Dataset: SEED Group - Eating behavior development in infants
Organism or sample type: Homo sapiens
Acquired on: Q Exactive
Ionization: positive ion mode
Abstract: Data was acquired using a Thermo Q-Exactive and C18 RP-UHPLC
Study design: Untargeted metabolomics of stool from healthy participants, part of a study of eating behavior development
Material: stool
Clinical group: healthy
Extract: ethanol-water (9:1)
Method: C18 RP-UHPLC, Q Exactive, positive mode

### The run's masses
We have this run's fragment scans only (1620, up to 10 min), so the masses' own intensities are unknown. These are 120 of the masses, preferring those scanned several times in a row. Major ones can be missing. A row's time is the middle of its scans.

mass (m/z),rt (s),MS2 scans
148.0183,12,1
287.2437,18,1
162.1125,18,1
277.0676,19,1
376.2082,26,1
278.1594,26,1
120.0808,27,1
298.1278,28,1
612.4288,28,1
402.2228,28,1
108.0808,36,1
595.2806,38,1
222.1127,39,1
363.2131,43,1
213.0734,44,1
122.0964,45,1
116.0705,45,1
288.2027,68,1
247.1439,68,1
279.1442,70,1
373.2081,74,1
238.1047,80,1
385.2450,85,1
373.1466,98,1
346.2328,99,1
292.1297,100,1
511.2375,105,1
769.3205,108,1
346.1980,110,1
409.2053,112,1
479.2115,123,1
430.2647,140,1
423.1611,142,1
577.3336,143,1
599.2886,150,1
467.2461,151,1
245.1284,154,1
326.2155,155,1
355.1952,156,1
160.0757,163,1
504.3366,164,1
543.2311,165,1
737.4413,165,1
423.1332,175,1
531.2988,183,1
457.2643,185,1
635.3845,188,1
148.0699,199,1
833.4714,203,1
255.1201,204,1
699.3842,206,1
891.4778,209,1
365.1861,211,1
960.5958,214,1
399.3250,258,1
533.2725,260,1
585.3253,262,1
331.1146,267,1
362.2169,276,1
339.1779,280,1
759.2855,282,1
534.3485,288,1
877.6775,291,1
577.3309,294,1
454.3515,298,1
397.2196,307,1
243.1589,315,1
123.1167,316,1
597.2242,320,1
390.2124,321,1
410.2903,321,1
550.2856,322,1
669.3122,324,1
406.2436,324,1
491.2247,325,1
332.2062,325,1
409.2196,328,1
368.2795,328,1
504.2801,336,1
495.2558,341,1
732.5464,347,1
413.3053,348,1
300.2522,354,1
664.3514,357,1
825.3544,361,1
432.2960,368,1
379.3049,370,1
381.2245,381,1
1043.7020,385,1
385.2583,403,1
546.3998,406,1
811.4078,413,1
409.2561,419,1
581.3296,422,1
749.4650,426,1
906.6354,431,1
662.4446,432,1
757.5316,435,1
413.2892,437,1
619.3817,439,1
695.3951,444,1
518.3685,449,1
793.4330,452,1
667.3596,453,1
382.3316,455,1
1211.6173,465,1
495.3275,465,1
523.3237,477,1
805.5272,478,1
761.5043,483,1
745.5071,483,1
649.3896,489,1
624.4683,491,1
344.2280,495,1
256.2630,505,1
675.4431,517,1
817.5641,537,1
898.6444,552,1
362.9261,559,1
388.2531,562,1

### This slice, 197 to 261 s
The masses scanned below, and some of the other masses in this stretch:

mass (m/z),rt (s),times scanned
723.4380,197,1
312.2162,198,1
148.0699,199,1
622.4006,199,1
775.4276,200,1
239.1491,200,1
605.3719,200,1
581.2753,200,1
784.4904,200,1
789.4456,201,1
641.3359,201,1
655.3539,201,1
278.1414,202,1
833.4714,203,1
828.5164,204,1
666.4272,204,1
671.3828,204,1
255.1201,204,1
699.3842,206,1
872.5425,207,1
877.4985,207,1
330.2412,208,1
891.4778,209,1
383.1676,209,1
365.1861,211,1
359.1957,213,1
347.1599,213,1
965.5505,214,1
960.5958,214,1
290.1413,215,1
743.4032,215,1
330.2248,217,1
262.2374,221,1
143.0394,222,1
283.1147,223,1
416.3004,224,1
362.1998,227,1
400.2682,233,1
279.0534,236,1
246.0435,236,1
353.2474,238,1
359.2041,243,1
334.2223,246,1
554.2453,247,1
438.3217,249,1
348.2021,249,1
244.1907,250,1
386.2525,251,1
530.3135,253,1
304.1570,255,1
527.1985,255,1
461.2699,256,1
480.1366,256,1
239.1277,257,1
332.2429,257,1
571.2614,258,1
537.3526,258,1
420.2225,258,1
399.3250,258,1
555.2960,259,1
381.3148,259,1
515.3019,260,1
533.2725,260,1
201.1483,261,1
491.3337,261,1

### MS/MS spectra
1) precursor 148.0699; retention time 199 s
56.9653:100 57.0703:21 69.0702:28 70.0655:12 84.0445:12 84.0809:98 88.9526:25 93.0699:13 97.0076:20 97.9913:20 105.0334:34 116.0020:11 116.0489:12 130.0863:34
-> No formula scored well. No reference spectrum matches.

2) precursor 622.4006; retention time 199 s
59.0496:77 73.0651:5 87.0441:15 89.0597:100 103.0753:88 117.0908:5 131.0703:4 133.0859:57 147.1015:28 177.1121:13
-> Tentatively COCCOCCOCCOCCOCCOCCOCCOCCOCCOCCOCCOCCOCCO (C27H56O14, [M+NH4]+).
Possible structures for C27H56O14 [M+NH4]+ (probability):
- COCCOCCOCCOCCOCCOCCOCCOCCOCCOCCOCCOCCOCCO 65%
- not listed 35%
Peaks:
- 59.0496: C3H7O+
- 73.0651: C4H9O+
- 87.0441: C4H7O2+
- 89.0597: C4H9O2+
- 103.0753: C5H11O2+
- 117.0908: C6H13O2+
- 131.0703: C6H11O3+
- 147.1015: C7H15O3+
- 177.1121: C8H17O4+

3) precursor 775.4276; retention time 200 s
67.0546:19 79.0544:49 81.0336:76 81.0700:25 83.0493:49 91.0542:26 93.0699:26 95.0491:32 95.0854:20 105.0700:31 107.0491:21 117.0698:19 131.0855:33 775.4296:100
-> Small ions: 131.0855 C10H11+, 117.0698 C9H9+, 107.0491 C7H7O+, 105.0700 C8H9+, 95.0854 C7H11+, 95.0491 C6H7O+, 93.0699 C7H9+, 91.0542 C7H7+, 83.0493 C5H7O+, 81.0700 C6H9+, 81.0336 C5H5O+, 79.0544 C6H7+, 67.0546 C5H7+. Often a marker: 91.0542 (benzyl or tropylium); isomers are possible. No formula scored well. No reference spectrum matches.

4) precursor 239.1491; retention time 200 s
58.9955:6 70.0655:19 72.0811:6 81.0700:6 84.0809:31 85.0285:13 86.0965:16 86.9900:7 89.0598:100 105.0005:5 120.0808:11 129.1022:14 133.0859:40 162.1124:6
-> Small ions: 162.1124 C7H16NO3+, 129.1022 C6H13N2O+, 120.0808 C8H10N+, 89.0598 C4H9O2+, 86.0965 C5H12N+, 84.0809 C5H10N+, 72.0811 C4H10N+, 70.0655 C4H8N+. Often a marker: 89.0598 (polyethylene glycol unit), 86.0965 (leucine or isoleucine immonium), 84.0809 (lysine or pipecolate immonium); isomers are possible. No formula scored well. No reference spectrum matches.

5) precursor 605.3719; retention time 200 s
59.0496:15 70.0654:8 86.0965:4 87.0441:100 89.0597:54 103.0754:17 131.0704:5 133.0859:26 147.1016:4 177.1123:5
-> Comes out with scan 2, and the two masses fit one molecule, C27H56O14, as [M+NH4]+ there and [M+H]+ here. That would make the ion C27H57O14+.
Peaks:
- 59.0496: C3H7O+
- 87.0441: C4H7O2+
- 89.0597: C4H9O2+
- 103.0754: C5H11O2+
- 131.0704: C6H11O3+
- 147.1016: C7H15O3+
- 177.1123: C8H17O4+

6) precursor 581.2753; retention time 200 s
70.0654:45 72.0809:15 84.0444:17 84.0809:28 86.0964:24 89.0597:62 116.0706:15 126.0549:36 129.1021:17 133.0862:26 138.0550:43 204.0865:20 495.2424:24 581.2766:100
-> Small ions: 138.0550 C7H8NO2+, 129.1021 C6H13N2O+, 126.0549 C6H8NO2+, 116.0706 C5H10NO2+, 89.0597 C4H9O2+, 86.0964 C5H12N+, 84.0809 C5H10N+, 84.0444 C4H6NO+, 72.0809 C4H10N+, 70.0654 C4H8N+. Often a marker: 89.0597 (polyethylene glycol unit), 86.0964 (leucine or isoleucine immonium), 84.0809 (lysine or pipecolate immonium); isomers are possible. No formula scored well. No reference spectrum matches.

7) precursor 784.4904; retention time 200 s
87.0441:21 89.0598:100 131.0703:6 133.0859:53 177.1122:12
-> [M+NH4]+ of C34H70O18, probably HO-PEG17-OH, OCCOCCOCCOCCOCCOCCOCCOCCOCCOCCOCCOCCOCCOCCOCCOCCOCCO.
Possible structures for C34H70O18 [M+NH4]+ (probability):
- HO-PEG17-OH, OCCOCCOCCOCCOCCOCCOCCOCCOCCOCCOCCOCCOCCOCCOCCOCCOCCO 87%
- not listed 13%
Peaks:
- 87.0441: C4H7O2+
- 89.0598: C4H9O2+ (piece *CCOCCO)
- 131.0703: C6H11O3+
- 177.1122: C8H17O4+ (piece *CCOCCOCCOCCO)

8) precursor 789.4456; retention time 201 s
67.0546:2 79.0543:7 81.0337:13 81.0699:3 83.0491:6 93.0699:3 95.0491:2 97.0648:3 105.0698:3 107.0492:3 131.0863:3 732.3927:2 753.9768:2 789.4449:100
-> Comes out with scan 7, and the two masses fit one molecule, C34H70O18, as [M+NH4]+ there and [M+Na]+ here. [M+Na]+ of C34H70O18, probably HO-PEG17-OH, OCCOCCOCCOCCOCCOCCOCCOCCOCCOCCOCCOCCOCCOCCOCCOCCOCCO. This ion alone may not settle the call.
Peaks:
- 67.0546: C5H7+
- 79.0543: C6H7+
- 81.0337: C5H5O+
- 81.0699: C6H9+
- 83.0491: C5H7O+
- 93.0699: C7H9+
- 95.0491: C6H7O+
- 97.0648: C6H9O+
- 105.0698: C8H9+
- 107.0492: C7H7O+
- 131.0863: C10H11+
- 789.4449: precursor

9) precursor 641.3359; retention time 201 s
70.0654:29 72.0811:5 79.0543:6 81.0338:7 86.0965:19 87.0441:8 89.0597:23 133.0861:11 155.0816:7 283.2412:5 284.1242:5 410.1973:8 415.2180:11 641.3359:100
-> Small ions: 155.0816 C7H11N2O2+, 89.0597 C4H9O2+, 87.0441 C4H7O2+, 86.0965 C5H12N+, 81.0338 C5H5O+, 79.0543 C6H7+, 72.0811 C4H10N+, 70.0654 C4H8N+. Often a marker: 89.0597 (polyethylene glycol unit), 86.0965 (leucine or isoleucine immonium), 70.0654 (proline immonium); isomers are possible. No formula scored well. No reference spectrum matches.

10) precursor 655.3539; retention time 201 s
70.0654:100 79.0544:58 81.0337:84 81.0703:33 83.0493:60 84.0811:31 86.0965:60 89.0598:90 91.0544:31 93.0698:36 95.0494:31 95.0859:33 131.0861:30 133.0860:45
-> Small ions: 131.0861 C10H11+, 95.0859 C7H11+, 95.0494 C6H7O+, 93.0698 C7H9+, 91.0544 C7H7+, 89.0598 C4H9O2+, 86.0965 C5H12N+, 84.0811 C5H10N+, 83.0493 C5H7O+, 81.0703 C6H9+, 81.0337 C5H5O+, 79.0544 C6H7+, 70.0654 C4H8N+. Often a marker: 91.0544 (benzyl or tropylium), 89.0598 (polyethylene glycol unit), 86.0965 (leucine or isoleucine immonium); isomers are possible. No formula scored well. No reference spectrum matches.

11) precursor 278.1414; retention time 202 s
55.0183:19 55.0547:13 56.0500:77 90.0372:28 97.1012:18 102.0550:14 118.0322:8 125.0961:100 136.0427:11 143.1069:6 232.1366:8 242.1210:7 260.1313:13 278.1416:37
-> C12H24NO4S+; most likely C12H23NO4S as [M+H]+. No structure assigned.
Possible structures for C12H23NO4S [M+H]+ (probability):
- NC(CCSCCCCCCCC(=O)O)C(=O)O (in silico) 9%
- CCCCCC(CC(=O)O)SCCC(N)C(=O)O (in silico) 3%
- not listed 88%
Peaks:
- 55.0183: C3H3O+
- 55.0547: C4H7+
- 56.0500: C3H6N+
- 90.0372: C3H8NS+ loss of C9H16O4
- 97.1012: C7H13+ loss of C5H11NO4S
- 102.0550: C4H8NO2+ loss of C8H16O2S
- 118.0322: C4H8NOS+ loss of C8H16O3
- 125.0961: C8H13O+ loss of C4H11NO3S
- 136.0427: C4H10NO2S+ loss of C8H14O2
- 143.1069: C8H15O2+ loss of C4H9NO2S
- 232.1366: C11H22NO2S+ loss of CH2O2
- 242.1210: C12H20NO2S+ loss of 2 H2O
- 260.1313: C12H22NO3S+ loss of H2O
- 278.1416: precursor

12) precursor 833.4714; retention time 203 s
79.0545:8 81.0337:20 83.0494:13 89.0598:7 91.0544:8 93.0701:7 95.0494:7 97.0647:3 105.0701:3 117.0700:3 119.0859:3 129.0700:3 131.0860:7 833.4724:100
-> Tentatively OCCOCCOCCOCCOCCOCCOCCOCCOCCOCCOCCOCCOCCOCCOCCOCCOCCOCCO (C36H74O19, [M+Na]+). This ion alone may not settle the call.
Peaks:
- 79.0545: C6H7+
- 81.0337: C5H5O+
- 83.0494: C5H7O+
- 89.0598: C4H9O2+
- 91.0544: C7H7+
- 93.0701: C7H9+
- 95.0494: C6H7O+
- 97.0647: C6H9O+
- 105.0701: C8H9+
- 117.0700: C9H9+
- 119.0859: C9H11+
- 129.0700: C10H9+
- 131.0860: C10H11+
- 833.4724: precursor

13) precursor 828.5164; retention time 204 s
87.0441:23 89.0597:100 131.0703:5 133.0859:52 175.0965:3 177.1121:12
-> Appears at about the same time as scan 12, and the two masses fit one molecule, C36H74O19, as [M+Na]+ there and [M+NH4]+ here. [M+NH4]+ of C36H74O19, probably OCCOCCOCCOCCOCCOCCOCCOCCOCCOCCOCCOCCOCCOCCOCCOCCOCCOCCO.
Possible structures for C36H74O19 [M+NH4]+ (probability):
- OCCOCCOCCOCCOCCOCCOCCOCCOCCOCCOCCOCCOCCOCCOCCOCCOCCOCCO 70%
- not listed 30%
Peaks:
- 87.0441: C4H7O2+
- 89.0597: C4H9O2+ (piece *CCOCCO)
- 131.0703: C6H11O3+
- 177.1121: C8H17O4+ (piece *CCOCCOCCOCCO)

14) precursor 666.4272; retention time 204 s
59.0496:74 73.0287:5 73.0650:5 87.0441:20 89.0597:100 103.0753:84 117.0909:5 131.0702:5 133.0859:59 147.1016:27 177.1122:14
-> Tentatively COCCOCCOCCOCCOCCOCCOCCOCCOCCOCCOCCOCCOCCOCCO (C29H60O15, [M+NH4]+).
Possible structures for C29H60O15 [M+NH4]+ (probability):
- COCCOCCOCCOCCOCCOCCOCCOCCOCCOCCOCCOCCOCCOCCO 70%
- not listed 30%
Peaks:
- 59.0496: C3H7O+
- 73.0287: C3H5O2+
- 73.0650: C4H9O+
- 87.0441: C4H7O2+
- 89.0597: C4H9O2+
- 103.0753: C5H11O2+
- 117.0909: C6H13O2+
- 131.0702: C6H11O3+
- 147.1016: C7H15O3+
- 177.1122: C8H17O4+

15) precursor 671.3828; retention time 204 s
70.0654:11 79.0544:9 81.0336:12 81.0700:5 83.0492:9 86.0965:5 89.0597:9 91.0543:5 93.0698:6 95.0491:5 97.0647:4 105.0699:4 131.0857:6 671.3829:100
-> Appears at about the same time as scan 14, and the two masses fit one molecule, C29H60O15, as [M+NH4]+ there and [M+Na]+ here. From this scan alone: Small ions: 131.0857 C10H11+, 105.0699 C8H9+, 97.0647 C6H9O+, 95.0491 C6H7O+, 93.0698 C7H9+, 91.0543 C7H7+, 89.0597 C4H9O2+, 86.0965 C5H12N+, 83.0492 C5H7O+, 81.0700 C6H9+, 81.0336 C5H5O+, 79.0544 C6H7+, 70.0654 C4H8N+. Often a marker: 91.0543 (benzyl or tropylium), 89.0597 (polyethylene glycol unit), 86.0965 (leucine or isoleucine immonium); isomers are possible. No formula scored well. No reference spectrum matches.

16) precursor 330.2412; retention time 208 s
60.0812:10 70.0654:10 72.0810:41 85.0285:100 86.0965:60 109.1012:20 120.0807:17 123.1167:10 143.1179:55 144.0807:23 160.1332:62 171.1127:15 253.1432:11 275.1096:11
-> Small ions: 160.1332 C8H18NO2+, 144.0807 C10H10N+, 123.1167 C9H15+, 120.0807 C8H10N+, 109.1012 C8H13+, 86.0965 C5H12N+, 85.0285 C4H5O2+, 72.0810 C4H10N+, 70.0654 C4H8N+, 60.0812 C3H10N+. Often a marker: 120.0807 (phenylalanine immonium), 86.0965 (leucine or isoleucine immonium), 85.0285 (the acylcarnitine marker); isomers are possible. Formula candidates: C21H32NO2+ 0.11. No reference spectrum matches.

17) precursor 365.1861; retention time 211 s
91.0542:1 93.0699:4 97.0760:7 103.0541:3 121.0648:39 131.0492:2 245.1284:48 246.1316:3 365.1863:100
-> Ion C22H25N2O3+; neutral C22H24N2O3, RDBE 12; structure open.
Peaks:
- 93.0699: C7H9+
- 97.0760: C5H9N2+
- 103.0541: C8H7+
- 121.0648: C8H9O+
- 245.1284: C14H17N2O2+ loss of C8H8O
- 365.1863: precursor

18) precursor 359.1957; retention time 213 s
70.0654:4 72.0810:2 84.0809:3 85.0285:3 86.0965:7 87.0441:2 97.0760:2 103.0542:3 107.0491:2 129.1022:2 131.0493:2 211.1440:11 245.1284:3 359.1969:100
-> Best ion formula, uncertain: C20H27N2O4+.
Peaks:
- 70.0654: C4H8N+
- 72.0810: C4H10N+
- 84.0809: C5H10N+
- 85.0285: C4H5O2+
- 86.0965: C5H12N+
- 87.0441: C4H7O2+
- 97.0760: C5H9N2+
- 103.0542: C8H7+
- 107.0491: C7H7O+
- 129.1022: C6H13N2O+
- 131.0493: C9H7O+
- 211.1440: C11H19N2O2+ loss of C9H8O2
- 245.1284: C14H17N2O2+ loss of C6H10O2
- 359.1969: precursor

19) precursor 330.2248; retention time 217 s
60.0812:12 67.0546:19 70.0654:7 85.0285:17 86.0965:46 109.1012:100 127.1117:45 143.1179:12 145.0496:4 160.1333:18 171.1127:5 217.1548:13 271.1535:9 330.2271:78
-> Ion formula C15H33NNaO5+; adduct and structure open. This ion alone may not settle the call.
Peaks:
- 60.0812: C3H10N+
- 67.0546: C5H7+
- 70.0654: C4H8N+
- 85.0285: C4H5O2+
- 86.0965: C5H12N+
- 109.1012: C8H13+
- 127.1117: C8H15O+
- 145.0496: C6H9O4+
- 160.1333: C8H18NO2+ loss of C7H15NaO3
- 330.2271: precursor

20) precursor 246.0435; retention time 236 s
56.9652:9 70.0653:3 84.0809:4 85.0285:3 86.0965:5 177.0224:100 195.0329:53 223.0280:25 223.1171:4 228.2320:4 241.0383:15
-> Reads as calcium adduct ion (CaC11H12NO3+).

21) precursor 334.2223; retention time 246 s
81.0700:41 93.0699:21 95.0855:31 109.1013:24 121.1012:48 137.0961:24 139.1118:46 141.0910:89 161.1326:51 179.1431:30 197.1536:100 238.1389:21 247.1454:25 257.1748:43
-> C16H32NO6+; most likely C16H28O6 as [M+NH4]+. No structure assigned.
Peaks:
- 81.0700: C6H9+
- 93.0699: C7H9+
- 95.0855: C7H11+
- 109.1013: C8H13+
- 121.1012: C9H13+
- 137.0961: C9H13O+
- 139.1118: C9H15O+ loss of C7H17NO5
- 141.0910: C8H13O2+ loss of C8H19NO4
- 161.1326: C12H17+
- 179.1431: C12H19O+
- 197.1536: C12H21O2+ loss of C4H11NO4
- 257.1748: C14H25O4+ loss of C2H7NO2

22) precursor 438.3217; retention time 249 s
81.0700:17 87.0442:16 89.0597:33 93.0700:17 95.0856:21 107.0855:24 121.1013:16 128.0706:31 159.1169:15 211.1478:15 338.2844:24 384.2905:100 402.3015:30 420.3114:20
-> C25H44NO5+; most likely C25H43NO5 as [M+H]+. No structure assigned.
Possible structures for C25H43NO5 [M+H]+ (probability):
- CC(CCC(N)C(=O)O)C1CCC2C3C(O)CC4CC(O)CCC4(C)C3CC(O)C12C (in silico) 10%
- CC(CC(N)C(=O)O)C1CCC2C3C(CC(O)C12C)C1(C)CCC(O)CC1CC3(C)O (in silico) 6%
- not listed 84%
Peaks:
- 81.0700: C6H9+
- 87.0442: C4H7O2+
- 93.0700: C7H9+
- 95.0856: C7H11+
- 107.0855: C8H11+
- 121.1013: C9H13+
- 128.0706: C6H10NO2+
- 159.1169: C12H15+
- 211.1478: C16H19+
- 338.2844: C24H36N+
- 384.2905: C25H38NO2+ loss of 3 H2O
- 402.3015: C25H40NO3+ loss of 2 H2O
- 420.3114: C25H42NO4+ loss of H2O

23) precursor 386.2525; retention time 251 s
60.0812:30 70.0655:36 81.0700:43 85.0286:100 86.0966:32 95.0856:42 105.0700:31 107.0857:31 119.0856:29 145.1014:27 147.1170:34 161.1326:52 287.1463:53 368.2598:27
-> acylcarnitine; CAR 13:2;O2; C20H35NO6; [M+H]+. Only the carbons, unsaturation and extra oxygens of the chain are known.
Peaks:
- 60.0812: C3H10N+
- 70.0655: C4H8N+
- 81.0700: C6H9+
- 85.0286: C4H5O2+
- 86.0966: C5H12N+
- 95.0856: C7H11+
- 105.0700: C8H9+
- 107.0857: C8H11+
- 119.0856: C9H11+
- 145.1014: C11H13+
- 147.1170: C11H15+
- 161.1326: C12H17+

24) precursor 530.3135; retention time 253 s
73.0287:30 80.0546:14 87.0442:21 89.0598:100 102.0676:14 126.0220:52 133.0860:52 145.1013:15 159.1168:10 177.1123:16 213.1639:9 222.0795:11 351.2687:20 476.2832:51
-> Best ion formula, uncertain: C27H48NO7S+.
Peaks:
- 73.0287: C3H5O2+
- 87.0442: C4H7O2+
- 126.0220: C2H8NO3S+
- 145.1013: C11H13+
- 159.1168: C12H15+
- 213.1639: C16H21+
- 222.0795: C8H16NO4S+
- 351.2687: C25H35O+
- 476.2832: C27H42NO4S+ loss of 3 H2O

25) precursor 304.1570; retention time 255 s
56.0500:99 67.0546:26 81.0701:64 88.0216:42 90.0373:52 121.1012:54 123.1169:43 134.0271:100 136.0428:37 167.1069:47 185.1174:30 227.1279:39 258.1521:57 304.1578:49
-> C14H26NO4S+; most likely C14H25NO4S as [M+H]+. No structure assigned.
Peaks:
- 56.0500: C3H6N+
- 67.0546: C5H7+
- 81.0701: C6H9+
- 88.0216: C3H6NS+
- 90.0373: C3H8NS+
- 121.1012: C9H13+ loss of C5H13NO4S
- 123.1169: C9H15+ loss of C5H11NO4S
- 134.0271: C4H8NO2S+ loss of C10H18O2
- 136.0428: C4H10NO2S+ loss of C10H16O2
- 167.1069: C10H15O2+ loss of C4H11NO2S
- 185.1174: C10H17O3+ loss of C4H9NOS
- 227.1279: C12H19O4+ loss of C2H7NS
- 258.1521: C13H24NO2S+ loss of CH2O2
- 304.1578: precursor

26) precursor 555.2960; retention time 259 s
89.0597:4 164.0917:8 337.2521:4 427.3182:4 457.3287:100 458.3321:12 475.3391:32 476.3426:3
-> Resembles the [M+Na]+ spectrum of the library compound (CC(CCC(CCO)OS(=O)(=O)O)C1CCC2C3C(O)CC4CC(O)CCC4(C)C3CC(O)C12C, m/z 541.2806); the precursor differs by +CH2. Likely C27H48O8S, observed as [M+Na]+. The scaffold is a hypothesis.
Peaks:
- 427.3182: C26H44NaO3+ loss of CH4O5S
- 457.3287: C27H46NaO4+ loss of H2O4S
- 475.3391: C27H48NaO5+ loss of SO3

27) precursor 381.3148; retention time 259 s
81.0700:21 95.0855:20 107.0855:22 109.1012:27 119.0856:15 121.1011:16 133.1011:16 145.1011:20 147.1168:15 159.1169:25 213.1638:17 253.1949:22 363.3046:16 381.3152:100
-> Ion formula C27H41O+; adduct and structure open.
Peaks:
- 81.0700: C6H9+
- 95.0855: C7H11+
- 107.0855: C8H11+
- 109.1012: C8H13+
- 119.0856: C9H11+
- 121.1011: C9H13+
- 145.1011: C11H13+
- 147.1168: C11H15+
- 159.1169: C12H15+
- 213.1638: C16H21+ loss of C11H20O
- 253.1949: C19H25+ loss of C8H16O
- 363.3046: C27H39+ loss of H2O
- 381.3152: precursor

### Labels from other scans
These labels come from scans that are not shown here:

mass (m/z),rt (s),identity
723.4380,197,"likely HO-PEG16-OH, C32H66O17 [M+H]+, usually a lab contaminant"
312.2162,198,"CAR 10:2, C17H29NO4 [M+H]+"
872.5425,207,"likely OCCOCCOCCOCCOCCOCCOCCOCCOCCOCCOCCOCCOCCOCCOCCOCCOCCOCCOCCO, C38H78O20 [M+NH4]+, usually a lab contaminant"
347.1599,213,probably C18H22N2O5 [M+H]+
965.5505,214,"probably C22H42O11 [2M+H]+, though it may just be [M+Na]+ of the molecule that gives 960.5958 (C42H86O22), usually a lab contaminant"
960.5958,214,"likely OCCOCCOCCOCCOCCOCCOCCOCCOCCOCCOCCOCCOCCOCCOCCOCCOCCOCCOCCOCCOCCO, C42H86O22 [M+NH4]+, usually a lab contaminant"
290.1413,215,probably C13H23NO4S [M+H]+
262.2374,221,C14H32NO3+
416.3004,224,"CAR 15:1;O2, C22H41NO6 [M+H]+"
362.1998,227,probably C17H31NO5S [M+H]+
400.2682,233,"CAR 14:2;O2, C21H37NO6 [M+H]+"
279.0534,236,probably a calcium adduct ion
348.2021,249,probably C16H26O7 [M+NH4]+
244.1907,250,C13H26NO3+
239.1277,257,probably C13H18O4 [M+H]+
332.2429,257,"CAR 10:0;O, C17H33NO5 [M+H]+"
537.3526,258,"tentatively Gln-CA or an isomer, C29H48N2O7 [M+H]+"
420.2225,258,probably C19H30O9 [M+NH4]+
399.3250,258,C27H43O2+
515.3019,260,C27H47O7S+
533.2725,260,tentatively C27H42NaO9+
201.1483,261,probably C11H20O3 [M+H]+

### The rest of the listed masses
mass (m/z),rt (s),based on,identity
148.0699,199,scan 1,unknown
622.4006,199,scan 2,"tentatively COCCOCCOCCOCCOCCOCCOCCOCCOCCOCCOCCOCCOCCO, C27H56O14 [M+NH4]+, usually a lab contaminant"
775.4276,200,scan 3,unknown
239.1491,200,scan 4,unknown
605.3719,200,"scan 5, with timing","probably [M+H]+ of the molecule that gives 622.4006 (tentatively COCCOCCOCCOCCOCCOCCOCCOCCOCCOCCOCCOCCOCCO), usually a lab contaminant"
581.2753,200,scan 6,unknown
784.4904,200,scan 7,"likely HO-PEG17-OH, C34H70O18 [M+NH4]+, usually a lab contaminant"
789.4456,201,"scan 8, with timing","probably [M+Na]+ of the molecule that gives 784.4904 (likely HO-PEG17-OH), usually a lab contaminant"
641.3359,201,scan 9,unknown
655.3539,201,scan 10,unknown
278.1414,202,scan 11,probably C12H23NO4S [M+H]+
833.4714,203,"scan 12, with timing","probably [M+Na]+ of the molecule that gives 828.5164 (C36H74O19), usually a lab contaminant"
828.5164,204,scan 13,"likely OCCOCCOCCOCCOCCOCCOCCOCCOCCOCCOCCOCCOCCOCCOCCOCCOCCOCCO, C36H74O19 [M+NH4]+, usually a lab contaminant"
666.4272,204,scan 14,"tentatively COCCOCCOCCOCCOCCOCCOCCOCCOCCOCCOCCOCCOCCOCCO, C29H60O15 [M+NH4]+, usually a lab contaminant"
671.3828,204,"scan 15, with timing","probably [M+Na]+ of the molecule that gives 666.4272 (tentatively COCCOCCOCCOCCOCCOCCOCCOCCOCCOCCOCCOCCOCCOCCO), usually a lab contaminant"
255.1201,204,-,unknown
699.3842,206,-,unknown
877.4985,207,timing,"probably [M+Na]+ of the molecule that gives 872.5425 (C38H78O20), usually a lab contaminant"
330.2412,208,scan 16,unknown
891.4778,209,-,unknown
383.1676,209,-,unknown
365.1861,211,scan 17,C22H25N2O3+
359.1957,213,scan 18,tentatively C20H27N2O4+
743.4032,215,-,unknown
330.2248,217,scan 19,probably C15H33NNaO5+
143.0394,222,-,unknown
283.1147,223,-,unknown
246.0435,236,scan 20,probably a calcium adduct ion
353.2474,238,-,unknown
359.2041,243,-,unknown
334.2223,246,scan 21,probably C16H28O6 [M+NH4]+
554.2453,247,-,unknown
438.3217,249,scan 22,probably C25H43NO5 [M+H]+
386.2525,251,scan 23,"CAR 13:2;O2, C20H35NO6 [M+H]+"
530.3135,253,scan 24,tentatively C27H48NO7S+
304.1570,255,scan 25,probably C14H25NO4S [M+H]+
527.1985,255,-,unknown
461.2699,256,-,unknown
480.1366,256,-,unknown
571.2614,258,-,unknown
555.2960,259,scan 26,probably C27H48O8S [M+Na]+
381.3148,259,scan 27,C27H41O+
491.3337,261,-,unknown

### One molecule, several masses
- At 199 s, 2 masses probably come from one molecule, tentatively COCCOCCOCCOCCOCCOCCOCCOCCOCCOCCOCCOCCOCCO (C27H56O14), usually a lab contaminant: 622.4006 [M+NH4]+ and 605.3719 [M+H]+.
- At 200 s, 2 masses probably come from one molecule, likely HO-PEG17-OH (C34H70O18), usually a lab contaminant: 784.4904 [M+NH4]+ and 789.4456 [M+Na]+.
- At 204 s, 2 masses probably come from one molecule, likely OCCOCCOCCOCCOCCOCCOCCOCCOCCOCCOCCOCCOCCOCCOCCOCCOCCOCCO (C36H74O19), usually a lab contaminant: 828.5164 [M+NH4]+ and 833.4714 [M+Na]+.
- At 204 s, 2 masses probably come from one molecule, tentatively COCCOCCOCCOCCOCCOCCOCCOCCOCCOCCOCCOCCOCCOCCO (C29H60O15), usually a lab contaminant: 666.4272 [M+NH4]+ and 671.3828 [M+Na]+.
- At 207 s, 2 masses probably come from one molecule, likely OCCOCCOCCOCCOCCOCCOCCOCCOCCOCCOCCOCCOCCOCCOCCOCCOCCOCCOCCO (C38H78O20), usually a lab contaminant: 872.5425 [M+NH4]+ and 877.4985 [M+Na]+.